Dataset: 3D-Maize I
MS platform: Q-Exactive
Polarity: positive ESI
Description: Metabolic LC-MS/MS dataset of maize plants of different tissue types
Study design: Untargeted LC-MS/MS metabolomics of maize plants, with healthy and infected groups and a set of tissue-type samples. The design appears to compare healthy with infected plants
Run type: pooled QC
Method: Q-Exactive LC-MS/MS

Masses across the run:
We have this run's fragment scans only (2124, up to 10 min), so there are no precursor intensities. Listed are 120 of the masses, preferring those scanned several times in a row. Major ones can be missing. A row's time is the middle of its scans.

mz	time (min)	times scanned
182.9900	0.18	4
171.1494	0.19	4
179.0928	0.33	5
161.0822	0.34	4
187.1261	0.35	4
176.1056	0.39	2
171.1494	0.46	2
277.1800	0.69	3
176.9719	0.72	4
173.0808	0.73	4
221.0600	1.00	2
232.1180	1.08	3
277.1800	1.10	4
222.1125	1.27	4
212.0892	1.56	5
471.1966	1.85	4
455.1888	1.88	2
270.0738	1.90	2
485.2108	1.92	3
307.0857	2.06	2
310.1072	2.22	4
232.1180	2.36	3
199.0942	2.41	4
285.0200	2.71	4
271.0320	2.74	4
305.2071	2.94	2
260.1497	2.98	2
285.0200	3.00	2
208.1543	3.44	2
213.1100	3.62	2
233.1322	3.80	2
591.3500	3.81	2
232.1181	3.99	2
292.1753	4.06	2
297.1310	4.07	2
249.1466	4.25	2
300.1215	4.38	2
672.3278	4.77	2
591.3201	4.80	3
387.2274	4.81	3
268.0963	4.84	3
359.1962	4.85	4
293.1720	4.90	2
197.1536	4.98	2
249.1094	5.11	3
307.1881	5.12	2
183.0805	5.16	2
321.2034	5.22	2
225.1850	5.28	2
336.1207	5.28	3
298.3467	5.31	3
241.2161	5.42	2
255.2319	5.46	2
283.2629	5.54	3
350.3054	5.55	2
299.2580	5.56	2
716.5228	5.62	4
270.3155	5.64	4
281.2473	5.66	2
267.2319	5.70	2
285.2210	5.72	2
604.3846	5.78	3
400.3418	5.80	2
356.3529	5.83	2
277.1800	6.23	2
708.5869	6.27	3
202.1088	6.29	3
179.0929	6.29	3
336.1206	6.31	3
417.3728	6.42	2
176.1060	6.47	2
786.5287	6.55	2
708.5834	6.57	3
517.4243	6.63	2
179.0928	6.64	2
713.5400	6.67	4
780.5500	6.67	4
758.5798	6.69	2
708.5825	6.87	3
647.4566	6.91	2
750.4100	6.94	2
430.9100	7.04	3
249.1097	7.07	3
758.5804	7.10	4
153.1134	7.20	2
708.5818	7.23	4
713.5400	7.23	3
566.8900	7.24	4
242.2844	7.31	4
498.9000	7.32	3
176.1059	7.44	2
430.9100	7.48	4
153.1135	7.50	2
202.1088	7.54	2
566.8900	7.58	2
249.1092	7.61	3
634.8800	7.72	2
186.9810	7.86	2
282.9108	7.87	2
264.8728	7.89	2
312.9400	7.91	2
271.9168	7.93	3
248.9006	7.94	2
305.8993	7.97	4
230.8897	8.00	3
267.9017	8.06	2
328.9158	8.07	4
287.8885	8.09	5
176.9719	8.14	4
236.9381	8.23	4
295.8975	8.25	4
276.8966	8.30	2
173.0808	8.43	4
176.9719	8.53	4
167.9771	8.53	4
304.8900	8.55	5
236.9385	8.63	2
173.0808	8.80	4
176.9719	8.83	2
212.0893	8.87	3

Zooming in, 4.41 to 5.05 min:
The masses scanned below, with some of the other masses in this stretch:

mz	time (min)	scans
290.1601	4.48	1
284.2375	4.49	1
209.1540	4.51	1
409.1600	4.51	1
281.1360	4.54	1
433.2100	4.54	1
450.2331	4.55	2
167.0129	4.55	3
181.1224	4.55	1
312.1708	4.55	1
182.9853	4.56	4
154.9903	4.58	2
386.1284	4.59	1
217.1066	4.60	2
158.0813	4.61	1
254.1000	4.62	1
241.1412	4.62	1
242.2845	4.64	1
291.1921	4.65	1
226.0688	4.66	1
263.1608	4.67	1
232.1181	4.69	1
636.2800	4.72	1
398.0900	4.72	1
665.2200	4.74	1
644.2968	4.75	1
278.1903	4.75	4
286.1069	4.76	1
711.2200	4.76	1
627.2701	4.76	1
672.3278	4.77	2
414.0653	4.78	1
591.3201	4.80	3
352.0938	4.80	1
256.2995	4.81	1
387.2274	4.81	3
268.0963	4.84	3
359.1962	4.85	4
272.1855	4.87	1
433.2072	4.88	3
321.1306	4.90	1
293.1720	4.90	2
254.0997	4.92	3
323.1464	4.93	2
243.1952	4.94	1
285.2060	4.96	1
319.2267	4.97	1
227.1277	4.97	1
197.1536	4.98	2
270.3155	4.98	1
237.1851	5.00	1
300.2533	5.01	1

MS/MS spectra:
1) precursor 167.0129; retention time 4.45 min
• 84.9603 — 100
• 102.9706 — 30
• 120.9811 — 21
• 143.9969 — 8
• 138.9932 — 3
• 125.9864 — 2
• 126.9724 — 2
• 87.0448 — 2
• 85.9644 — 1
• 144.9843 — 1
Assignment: Reads as inorganic or metal-containing ion.

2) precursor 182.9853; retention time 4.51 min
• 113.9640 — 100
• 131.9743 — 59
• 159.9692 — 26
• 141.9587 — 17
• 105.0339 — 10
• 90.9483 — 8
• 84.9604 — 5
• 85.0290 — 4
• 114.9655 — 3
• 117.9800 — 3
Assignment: Reads as inorganic or metal-containing ion.

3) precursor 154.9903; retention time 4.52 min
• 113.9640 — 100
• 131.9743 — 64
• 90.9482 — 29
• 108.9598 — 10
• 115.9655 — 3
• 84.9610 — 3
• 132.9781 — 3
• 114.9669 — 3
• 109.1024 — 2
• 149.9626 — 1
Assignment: Reads as inorganic or metal-containing ion.

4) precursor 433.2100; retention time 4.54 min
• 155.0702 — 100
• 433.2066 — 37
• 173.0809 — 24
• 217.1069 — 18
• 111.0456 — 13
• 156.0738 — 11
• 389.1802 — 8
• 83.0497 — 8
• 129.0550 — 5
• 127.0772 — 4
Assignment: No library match. Formula: undetermined. Small ions: 129.0550 C6H9O3+, 83.0497 C5H7O+.

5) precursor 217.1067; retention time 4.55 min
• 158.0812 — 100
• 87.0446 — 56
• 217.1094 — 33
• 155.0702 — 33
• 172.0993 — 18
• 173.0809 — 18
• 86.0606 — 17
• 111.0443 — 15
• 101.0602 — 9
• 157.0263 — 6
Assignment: [M+Na]+ of C9H14N4O; best candidate, uncertain: Azimexon, CC(C)(N1CC1C#N)N1CC1C(N)=O. This spectrum alone may not be enough to confirm it.
Candidates for C9H14N4O [M+Na]+, with the chance of each: Azimexon, CC(C)(N1CC1C#N)N1CC1C(N)=O, p=52% | something else, p=48%
Annotated peaks: 86.0606 C4H8NO+ | 158.0812 C8H11N2Na+• | 173.0809 C7H10N4Na+ (C2H4O lost)

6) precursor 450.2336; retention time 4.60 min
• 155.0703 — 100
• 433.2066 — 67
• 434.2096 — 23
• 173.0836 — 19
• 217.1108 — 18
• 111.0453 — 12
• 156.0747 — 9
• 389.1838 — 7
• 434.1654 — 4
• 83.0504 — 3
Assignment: [M+NH4]+ of C20H32O10, probably 1,4,7,14,17,20-hexaoxacyclohexacosane-8,13,21,26-tetrone, O=C1CCCCC(=O)OCCOCCOC(=O)CCCCC(=O)OCCOCCO1. Class: Carboxylic acids and derivatives.
Candidates for C20H32O10 [M+NH4]+, with the chance of each: 1,4,7,14,17,20-hexaoxacyclohexacosane-8,13,21,26-tetrone, O=C1CCCCC(=O)OCCOCCOC(=O)CCCCC(=O)OCCOCCO1, p=73% | something else, p=27%
Annotated peaks: 111.0453 C6H7O2+ | 155.0703 C8H11O3+ | 173.0836 C11H11NO+• | 217.1108 C13H15NO2+• | 389.1838 C18H29O9+ (C2H7NO lost) | 433.2066 C20H33O10+ (NH3 lost)

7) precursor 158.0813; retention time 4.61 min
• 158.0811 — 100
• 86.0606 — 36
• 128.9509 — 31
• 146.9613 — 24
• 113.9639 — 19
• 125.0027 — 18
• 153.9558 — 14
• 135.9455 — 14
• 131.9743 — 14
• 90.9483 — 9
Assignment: Reads as inorganic or metal-containing ion. A better scan would help confirm this.

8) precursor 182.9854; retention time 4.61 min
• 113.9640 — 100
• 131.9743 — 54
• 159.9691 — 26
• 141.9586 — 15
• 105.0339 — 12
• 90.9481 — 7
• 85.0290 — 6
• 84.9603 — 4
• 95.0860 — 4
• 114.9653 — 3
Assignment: Reads as inorganic or metal-containing ion.

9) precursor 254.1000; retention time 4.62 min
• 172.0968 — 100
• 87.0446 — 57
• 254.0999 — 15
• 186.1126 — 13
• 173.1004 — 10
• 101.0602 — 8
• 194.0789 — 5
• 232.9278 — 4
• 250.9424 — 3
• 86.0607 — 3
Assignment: [M+Na]+ of C10H17NO5; best candidate, uncertain: 2-[acetyl(2-acetyloxyethyl)amino]ethyl acetate, CC(=O)OCCN(CCOC(C)=O)C(C)=O. Class: Carboxylic acids and derivatives.
Candidates for C10H17NO5 [M+Na]+, with the chance of each: 2-[acetyl(2-acetyloxyethyl)amino]ethyl acetate, CC(=O)OCCN(CCOC(C)=O)C(C)=O, p=65% | something else, p=35%
Annotated peaks: 87.0446 C4H7O2+ | 101.0602 C5H9O2+ | 172.0968 C8H14NO3+ (C2H3NaO2 lost) | 186.1126 C9H16NO3+ (CHNaO2 lost) | 194.0789 C8H13NNaO3+ (C2H4O2 lost) | 254.0999 precursor

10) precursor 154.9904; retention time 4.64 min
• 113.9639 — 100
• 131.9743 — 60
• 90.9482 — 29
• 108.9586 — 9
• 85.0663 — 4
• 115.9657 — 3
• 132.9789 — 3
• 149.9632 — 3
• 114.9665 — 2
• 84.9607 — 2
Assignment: Reads as inorganic or metal-containing ion.

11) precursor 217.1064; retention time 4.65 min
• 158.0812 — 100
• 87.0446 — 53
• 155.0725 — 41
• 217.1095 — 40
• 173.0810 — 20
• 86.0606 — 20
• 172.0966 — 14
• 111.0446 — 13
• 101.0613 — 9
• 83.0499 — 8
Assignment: [M+Na]+ of C9H14N4O; best candidate, uncertain: Azimexon, CC(C)(N1CC1C#N)N1CC1C(N)=O. This spectrum alone may not be enough to confirm it.
Candidates for C9H14N4O [M+Na]+, with the chance of each: Azimexon, CC(C)(N1CC1C#N)N1CC1C(N)=O, p=54% | something else, p=46%
Annotated peaks: 83.0499 C5H7O+ | 86.0606 C4H8NO+ | 158.0812 C8H11N2Na+• | 173.0810 C7H10N4Na+ (C2H4O lost)

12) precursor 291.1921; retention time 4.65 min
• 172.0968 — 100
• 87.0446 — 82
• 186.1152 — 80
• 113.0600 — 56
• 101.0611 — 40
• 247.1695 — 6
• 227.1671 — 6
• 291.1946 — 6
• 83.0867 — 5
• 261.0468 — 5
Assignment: Tentative composition C16H28NaO3+. This ion alone may not settle the call. Much of the strong signal is not assigned to this ion.

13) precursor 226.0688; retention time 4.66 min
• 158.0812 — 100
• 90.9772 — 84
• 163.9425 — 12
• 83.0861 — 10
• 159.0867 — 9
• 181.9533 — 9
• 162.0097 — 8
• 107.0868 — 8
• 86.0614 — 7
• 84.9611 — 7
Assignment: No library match. Formula: undetermined.

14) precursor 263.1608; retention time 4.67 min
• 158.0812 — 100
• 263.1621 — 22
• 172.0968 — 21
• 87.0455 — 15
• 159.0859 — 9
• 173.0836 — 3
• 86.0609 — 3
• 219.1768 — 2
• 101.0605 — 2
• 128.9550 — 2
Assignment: Tentative composition C11H23N2O5+.
Candidates, with the chance of each: NCCOCCOCCNC(=O)CCCC(=O)O as [M+H]+, p=6% | 2-(butanoylamino)-5-ethoxy-5-oxopentanoic acid, CCCC(=O)NC(CCC(=O)OCC)C(=O)O as [M+NH4]+, p=6% | something else, p=88%
Annotated peaks: 158.0812 C7H12NO3+ | 172.0968 C8H14NO3+ (C3H9NO2 lost) | 263.1621 precursor

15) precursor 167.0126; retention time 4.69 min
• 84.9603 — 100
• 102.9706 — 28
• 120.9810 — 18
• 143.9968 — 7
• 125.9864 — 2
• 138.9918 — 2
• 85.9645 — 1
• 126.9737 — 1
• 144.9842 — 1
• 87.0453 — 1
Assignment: Reads as inorganic or metal-containing ion.

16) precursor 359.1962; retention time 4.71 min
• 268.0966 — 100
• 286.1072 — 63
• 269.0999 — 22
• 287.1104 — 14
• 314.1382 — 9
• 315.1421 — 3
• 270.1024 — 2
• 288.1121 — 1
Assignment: Tentative composition C20H27N2O4+. Much of the strong signal is not assigned to this ion.

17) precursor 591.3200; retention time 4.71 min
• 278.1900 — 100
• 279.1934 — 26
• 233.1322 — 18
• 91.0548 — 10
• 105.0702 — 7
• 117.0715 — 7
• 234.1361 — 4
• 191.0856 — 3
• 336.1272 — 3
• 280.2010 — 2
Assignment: Tentative composition C38H43N2O4+.
Annotated peaks: 91.0548 C7H7+ | 105.0702 C8H9+ | 233.1322 C18H17+ | 278.1900 C20H24N+

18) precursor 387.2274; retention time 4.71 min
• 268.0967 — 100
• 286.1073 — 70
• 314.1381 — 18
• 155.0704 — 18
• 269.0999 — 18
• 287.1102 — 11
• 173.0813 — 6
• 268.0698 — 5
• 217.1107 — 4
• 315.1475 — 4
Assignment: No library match. Tentative formulas, best first: C22H31N2O4+, score 0.13.

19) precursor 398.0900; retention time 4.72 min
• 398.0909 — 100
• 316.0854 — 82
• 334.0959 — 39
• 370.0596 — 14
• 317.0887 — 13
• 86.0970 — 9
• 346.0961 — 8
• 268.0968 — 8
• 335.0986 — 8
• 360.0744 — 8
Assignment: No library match. Formula: undetermined. Losses from the precursor: C2H4 to 370.0596. Small ions: 86.0970 C5H12N+.

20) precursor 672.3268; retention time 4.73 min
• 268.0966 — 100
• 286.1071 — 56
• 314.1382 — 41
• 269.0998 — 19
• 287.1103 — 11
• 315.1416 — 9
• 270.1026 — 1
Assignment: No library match. Tentative formulas, best first: C34H52NNaO9P+, score 0.13.

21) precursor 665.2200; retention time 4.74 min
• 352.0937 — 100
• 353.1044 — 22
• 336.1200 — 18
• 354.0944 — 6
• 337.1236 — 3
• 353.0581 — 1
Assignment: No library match. Tentative formulas, best first: C33H38NaO13+, score 0.31; C28H42O16P+, score 0.23.

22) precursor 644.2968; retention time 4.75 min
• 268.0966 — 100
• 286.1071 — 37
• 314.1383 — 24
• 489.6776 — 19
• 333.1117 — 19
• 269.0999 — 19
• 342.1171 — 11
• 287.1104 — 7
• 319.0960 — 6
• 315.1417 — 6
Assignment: [2M+NH4]+ of C18H19NO4, probably Coumarin 314, CCOC(=O)c1cc2cc3c4c(c2oc1=O)CCCN4CCC3. Class: Coumarins and derivatives. This ion alone may not settle the call.
Annotated peaks: 268.0966 C16H14NO3+ (*C(=O)c1cc2cc3c4c(c2oc1=O)CCCN4CCC3) | 286.1071 C16H16NO4+ (*OC(=O)c1cc2cc3c4c(c2oc1=O)CCCN4CCC3) | 314.1383 C18H20NO4+ | 342.1171 C25H14N2+•

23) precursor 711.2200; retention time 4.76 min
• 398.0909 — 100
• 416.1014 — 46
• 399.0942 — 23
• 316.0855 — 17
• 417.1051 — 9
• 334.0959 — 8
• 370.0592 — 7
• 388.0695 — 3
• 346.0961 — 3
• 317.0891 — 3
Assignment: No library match. Tentative formulas, best first: C26H39N4O19+, score 0.11.

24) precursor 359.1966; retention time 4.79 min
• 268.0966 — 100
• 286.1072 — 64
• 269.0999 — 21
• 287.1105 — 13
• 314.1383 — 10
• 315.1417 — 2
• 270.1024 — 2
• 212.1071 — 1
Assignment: Tentative composition C20H27N2O4+. Much of the strong signal is not assigned to this ion.

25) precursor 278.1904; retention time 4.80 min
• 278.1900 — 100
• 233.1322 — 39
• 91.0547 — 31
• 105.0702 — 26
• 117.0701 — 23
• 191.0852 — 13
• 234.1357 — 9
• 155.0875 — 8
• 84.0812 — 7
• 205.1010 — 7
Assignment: Composition C20H24N+; not identified further. Class: Dibenzocycloheptenes.
Annotated peaks: 84.0812 C5H10N+ | 91.0547 C7H7+ | 105.0702 C8H9+ | 117.0701 C9H9+ | 191.0852 C15H11+ (C5H13N lost) | 205.1010 C16H13+ (C4H11N lost) | 278.1900 precursor

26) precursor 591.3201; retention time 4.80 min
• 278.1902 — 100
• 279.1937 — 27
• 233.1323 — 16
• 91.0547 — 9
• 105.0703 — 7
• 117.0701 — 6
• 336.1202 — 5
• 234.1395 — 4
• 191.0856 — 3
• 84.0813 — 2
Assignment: Tentative composition C38H43N2O4+.
Annotated peaks: 91.0547 C7H7+ | 105.0703 C8H9+ | 117.0701 C9H9+ | 233.1323 C18H17+ | 278.1902 C20H24N+

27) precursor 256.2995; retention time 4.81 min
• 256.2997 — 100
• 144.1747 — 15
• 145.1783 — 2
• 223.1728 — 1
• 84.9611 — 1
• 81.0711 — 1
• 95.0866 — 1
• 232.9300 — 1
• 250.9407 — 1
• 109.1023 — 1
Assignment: Composition C17H38N+; not identified further. Class: Organonitrogen compounds. A better scan would help confirm this.
Annotated peaks: 144.1747 C9H22N+ | 256.2997 precursor

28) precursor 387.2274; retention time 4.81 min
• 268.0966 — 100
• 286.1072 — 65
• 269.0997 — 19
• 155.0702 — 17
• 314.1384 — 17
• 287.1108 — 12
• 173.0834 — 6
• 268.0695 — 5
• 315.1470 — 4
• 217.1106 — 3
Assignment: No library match. Tentative formulas, best first: C22H31N2O4+, score 0.22.

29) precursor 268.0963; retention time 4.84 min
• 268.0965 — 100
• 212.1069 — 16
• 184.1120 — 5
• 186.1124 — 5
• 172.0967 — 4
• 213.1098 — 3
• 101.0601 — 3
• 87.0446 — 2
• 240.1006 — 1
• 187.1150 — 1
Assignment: Composition C16H14NO3+; not identified further. Class: Coumarins and derivatives. A better scan would help confirm this.
Annotated peaks: 87.0446 C4H7O2+ | 184.1120 C13H14N+ (C3O3 lost) | 212.1069 C14H14NO+ (C2O2 lost) | 268.0965 precursor

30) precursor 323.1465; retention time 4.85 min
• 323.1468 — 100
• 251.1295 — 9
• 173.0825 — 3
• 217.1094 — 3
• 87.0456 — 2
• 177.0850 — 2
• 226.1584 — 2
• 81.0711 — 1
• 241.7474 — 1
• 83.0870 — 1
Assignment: Tentative composition C15H24NaO6+. A better scan would help confirm this.

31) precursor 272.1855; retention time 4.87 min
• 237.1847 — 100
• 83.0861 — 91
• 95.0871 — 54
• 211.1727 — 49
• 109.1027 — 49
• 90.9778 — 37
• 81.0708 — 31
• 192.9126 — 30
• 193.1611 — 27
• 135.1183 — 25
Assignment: Tentative composition C14H26NO4+. A better scan would help confirm this. Much of the strong signal is not assigned to this ion.

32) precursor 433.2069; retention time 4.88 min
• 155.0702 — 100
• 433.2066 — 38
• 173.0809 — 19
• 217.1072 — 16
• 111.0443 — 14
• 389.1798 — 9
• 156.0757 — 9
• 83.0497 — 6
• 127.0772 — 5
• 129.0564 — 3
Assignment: [M+H]+ of C20H32O10; best candidate, uncertain: 1,4,7,14,17,20-hexaoxacyclohexacosane-8,13,21,26-tetrone, O=C1CCCCC(=O)OCCOCCOC(=O)CCCCC(=O)OCCOCCO1. Class: Carboxylic acids and derivatives.
Candidates for C20H32O10 [M+H]+, with the chance of each: 1,4,7,14,17,20-hexaoxacyclohexacosane-8,13,21,26-tetrone, O=C1CCCCC(=O)OCCOCCOC(=O)CCCCC(=O)OCCOCCO1, p=67% | something else, p=33%
Annotated peaks: 83.0497 C5H7O+ | 111.0443 C6H7O2+ | 155.0702 C8H11O3+ | 173.0809 C8H13O4+ | 217.1072 C10H17O5+ | 433.2066 precursor

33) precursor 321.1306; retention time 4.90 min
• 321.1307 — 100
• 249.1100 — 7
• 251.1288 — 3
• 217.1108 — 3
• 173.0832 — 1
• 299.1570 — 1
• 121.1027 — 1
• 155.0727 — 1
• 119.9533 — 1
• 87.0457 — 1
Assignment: Tentative composition C15H22NaO6+. A better scan would help confirm this.
Annotated peaks: 249.1100 C12H18NaO4+ (C3H4O2 lost) | 251.1288 C14H19O4+ (CH3NaO2 lost) | 321.1307 precursor

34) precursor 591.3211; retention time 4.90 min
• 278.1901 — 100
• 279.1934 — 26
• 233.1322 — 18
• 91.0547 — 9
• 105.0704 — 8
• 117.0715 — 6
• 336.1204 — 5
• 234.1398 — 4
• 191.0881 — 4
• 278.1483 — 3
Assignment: Tentative composition C38H43N2O4+.
Annotated peaks: 91.0547 C7H7+ | 105.0704 C8H9+ | 233.1322 C18H17+ | 278.1901 C20H24N+

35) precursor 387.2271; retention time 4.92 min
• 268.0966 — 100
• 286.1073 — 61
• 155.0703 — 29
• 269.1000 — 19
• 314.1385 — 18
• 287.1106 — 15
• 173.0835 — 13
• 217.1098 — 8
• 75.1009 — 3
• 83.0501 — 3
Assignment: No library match. Tentative formulas, best first: C22H31N2O4+, score 0.20.

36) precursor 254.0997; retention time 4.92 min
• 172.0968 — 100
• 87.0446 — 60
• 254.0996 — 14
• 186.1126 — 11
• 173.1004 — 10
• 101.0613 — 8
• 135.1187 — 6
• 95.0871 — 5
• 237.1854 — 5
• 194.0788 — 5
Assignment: [M+Na]+ of C10H17NO5; best candidate, uncertain: 2-[acetyl(2-acetyloxyethyl)amino]ethyl acetate, CC(=O)OCCN(CCOC(C)=O)C(C)=O.
Candidates for C10H17NO5 [M+Na]+, with the chance of each: 2-[acetyl(2-acetyloxyethyl)amino]ethyl acetate, CC(=O)OCCN(CCOC(C)=O)C(C)=O, p=62% | something else, p=38%
Annotated peaks: 87.0446 C4H7O2+ | 172.0968 C8H14NO3+ (C2H3NaO2 lost) | 186.1126 C9H16NO3+ (CHNaO2 lost) | 194.0788 C8H13NNaO3+ (C2H4O2 lost) | 254.0996 precursor

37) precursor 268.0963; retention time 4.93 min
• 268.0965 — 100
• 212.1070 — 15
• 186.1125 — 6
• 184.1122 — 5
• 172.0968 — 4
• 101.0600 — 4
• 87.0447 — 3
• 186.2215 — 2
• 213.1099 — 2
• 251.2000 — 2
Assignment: Tentative composition C16H14NO3+. A better scan would help confirm this.
Annotated peaks: 87.0447 C4H7O2+ | 184.1122 C13H14N+ (C3O3 lost) | 212.1070 C14H14NO+ (C2O2 lost) | 268.0965 precursor

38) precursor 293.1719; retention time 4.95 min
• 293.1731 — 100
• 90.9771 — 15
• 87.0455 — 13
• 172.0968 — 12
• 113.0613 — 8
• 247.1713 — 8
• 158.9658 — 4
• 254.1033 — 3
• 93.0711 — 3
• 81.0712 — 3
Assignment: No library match. Formula: undetermined.

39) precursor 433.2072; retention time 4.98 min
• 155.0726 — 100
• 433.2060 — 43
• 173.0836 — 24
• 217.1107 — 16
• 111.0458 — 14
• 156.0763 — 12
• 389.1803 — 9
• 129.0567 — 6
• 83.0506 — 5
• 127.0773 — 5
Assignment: Tentative composition C20H33O10+. A better scan would help confirm this. Much of the strong signal is not assigned to this ion.

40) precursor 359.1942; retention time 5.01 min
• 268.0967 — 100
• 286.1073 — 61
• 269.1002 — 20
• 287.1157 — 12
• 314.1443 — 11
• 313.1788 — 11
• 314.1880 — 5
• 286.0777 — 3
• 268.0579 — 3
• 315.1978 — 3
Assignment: Tentative composition C20H27N2O4+. Much of the strong signal is not assigned to this ion.

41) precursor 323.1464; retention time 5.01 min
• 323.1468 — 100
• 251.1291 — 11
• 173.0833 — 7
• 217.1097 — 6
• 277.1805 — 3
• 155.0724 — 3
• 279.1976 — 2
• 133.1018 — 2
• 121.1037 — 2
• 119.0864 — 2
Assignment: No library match. Formula: undetermined. Small ions: 133.1018 C10H13+, 119.0864 C9H11+.

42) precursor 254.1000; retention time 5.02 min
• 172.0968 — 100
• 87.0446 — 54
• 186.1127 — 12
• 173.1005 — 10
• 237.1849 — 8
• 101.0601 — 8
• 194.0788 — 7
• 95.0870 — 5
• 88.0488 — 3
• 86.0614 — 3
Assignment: Likely formula C10H17NO5 ([M+Na]+, ion C10H17NNaO5+). A better scan would help confirm this.
Candidates for C10H17NO5 [M+Na]+, with the chance of each: 2-[acetyl(2-acetyloxyethyl)amino]ethyl acetate, CC(=O)OCCN(CCOC(C)=O)C(C)=O, p=27% | something else, p=73%
Annotated peaks: 87.0446 C4H7O2+ | 101.0601 C5H9O2+ | 172.0968 C8H14NO3+ (C2H3NaO2 lost) | 186.1127 C9H16NO3+ (CHNaO2 lost) | 194.0788 C8H13NNaO3+ (C2H4O2 lost)

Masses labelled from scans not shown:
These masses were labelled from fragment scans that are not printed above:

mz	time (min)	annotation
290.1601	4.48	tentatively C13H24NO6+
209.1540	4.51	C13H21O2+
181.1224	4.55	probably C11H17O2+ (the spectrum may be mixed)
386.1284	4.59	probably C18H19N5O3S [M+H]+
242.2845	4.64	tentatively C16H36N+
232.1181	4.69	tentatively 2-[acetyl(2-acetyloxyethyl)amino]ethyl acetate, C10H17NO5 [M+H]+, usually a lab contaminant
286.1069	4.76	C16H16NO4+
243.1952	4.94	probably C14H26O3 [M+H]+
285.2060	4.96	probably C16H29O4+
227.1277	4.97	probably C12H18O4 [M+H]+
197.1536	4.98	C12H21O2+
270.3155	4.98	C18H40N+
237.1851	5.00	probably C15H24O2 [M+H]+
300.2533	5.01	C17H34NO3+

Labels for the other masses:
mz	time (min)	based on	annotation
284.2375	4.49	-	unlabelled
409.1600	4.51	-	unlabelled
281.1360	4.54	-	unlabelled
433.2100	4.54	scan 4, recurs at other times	unlabelled (perhaps background, or a peak's tail)
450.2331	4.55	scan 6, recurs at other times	likely 1,4,7,14,17,20-hexaoxacyclohexacosane-8,13,21,26-tetrone, C20H32O10 [M+NH4]+, usually a lab contaminant (perhaps background, or a peak's tail)
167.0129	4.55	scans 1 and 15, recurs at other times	probably an inorganic or metal-containing ion (perhaps background, or a peak's tail)
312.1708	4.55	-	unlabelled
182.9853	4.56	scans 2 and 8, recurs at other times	probably an inorganic or metal-containing ion (perhaps background, or a peak's tail)
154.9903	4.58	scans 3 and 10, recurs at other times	probably an inorganic or metal-containing ion (perhaps background, or a peak's tail)
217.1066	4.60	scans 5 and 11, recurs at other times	tentatively Azimexon, C9H14N4O [M+Na]+ (perhaps background, or a peak's tail)
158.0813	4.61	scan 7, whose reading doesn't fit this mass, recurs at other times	unlabelled (perhaps background, or a peak's tail)
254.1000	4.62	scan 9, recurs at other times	tentatively 2-[acetyl(2-acetyloxyethyl)amino]ethyl acetate, C10H17NO5 [M+Na]+, usually a lab contaminant (perhaps background, or a peak's tail)
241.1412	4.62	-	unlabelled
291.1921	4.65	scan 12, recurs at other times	tentatively C16H28NaO3+ (the spectrum may be mixed) (perhaps background, or a peak's tail)
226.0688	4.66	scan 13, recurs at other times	unlabelled (perhaps background, or a peak's tail)
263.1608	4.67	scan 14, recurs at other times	tentatively C11H23N2O5+ (perhaps background, or a peak's tail)
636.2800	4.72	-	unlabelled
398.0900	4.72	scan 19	unlabelled
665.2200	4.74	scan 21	unlabelled
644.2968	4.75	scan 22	likely Coumarin 314, C18H19NO4 [2M+NH4]+, usually a lab contaminant
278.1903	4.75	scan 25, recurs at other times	C20H24N+ (perhaps background, or a peak's tail)
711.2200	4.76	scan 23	unlabelled
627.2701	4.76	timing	probably [2M+H]+ of the molecule that gives 644.2968 (likely Coumarin 314), usually a lab contaminant
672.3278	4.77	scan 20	unlabelled
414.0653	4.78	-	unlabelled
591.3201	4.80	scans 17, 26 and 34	tentatively C38H43N2O4+
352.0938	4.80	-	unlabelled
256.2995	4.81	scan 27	probably C17H38N+
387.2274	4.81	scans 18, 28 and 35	unlabelled
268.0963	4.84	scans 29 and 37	probably C16H14NO3+
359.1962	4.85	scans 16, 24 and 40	tentatively C20H27N2O4+ (the spectrum may be mixed)
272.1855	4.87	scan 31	tentatively C14H26NO4+ (the spectrum may be mixed)
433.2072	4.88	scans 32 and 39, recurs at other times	tentatively 1,4,7,14,17,20-hexaoxacyclohexacosane-8,13,21,26-tetrone, C20H32O10 [M+H]+, usually a lab contaminant (perhaps background, or a peak's tail)
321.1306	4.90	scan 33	tentatively C15H22NaO6+
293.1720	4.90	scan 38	unlabelled
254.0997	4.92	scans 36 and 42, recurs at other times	tentatively 2-[acetyl(2-acetyloxyethyl)amino]ethyl acetate, C10H17NO5 [M+Na]+, usually a lab contaminant (perhaps background, or a peak's tail)
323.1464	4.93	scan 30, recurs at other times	tentatively C15H24NaO6+ (perhaps background, or a peak's tail)
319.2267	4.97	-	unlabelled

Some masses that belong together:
- At 4.75 min, 2 masses probably come from one molecule, likely Coumarin 314 (C18H19NO4), usually a lab contaminant: 644.2968 [2M+NH4]+ and 627.2701 [2M+H]+.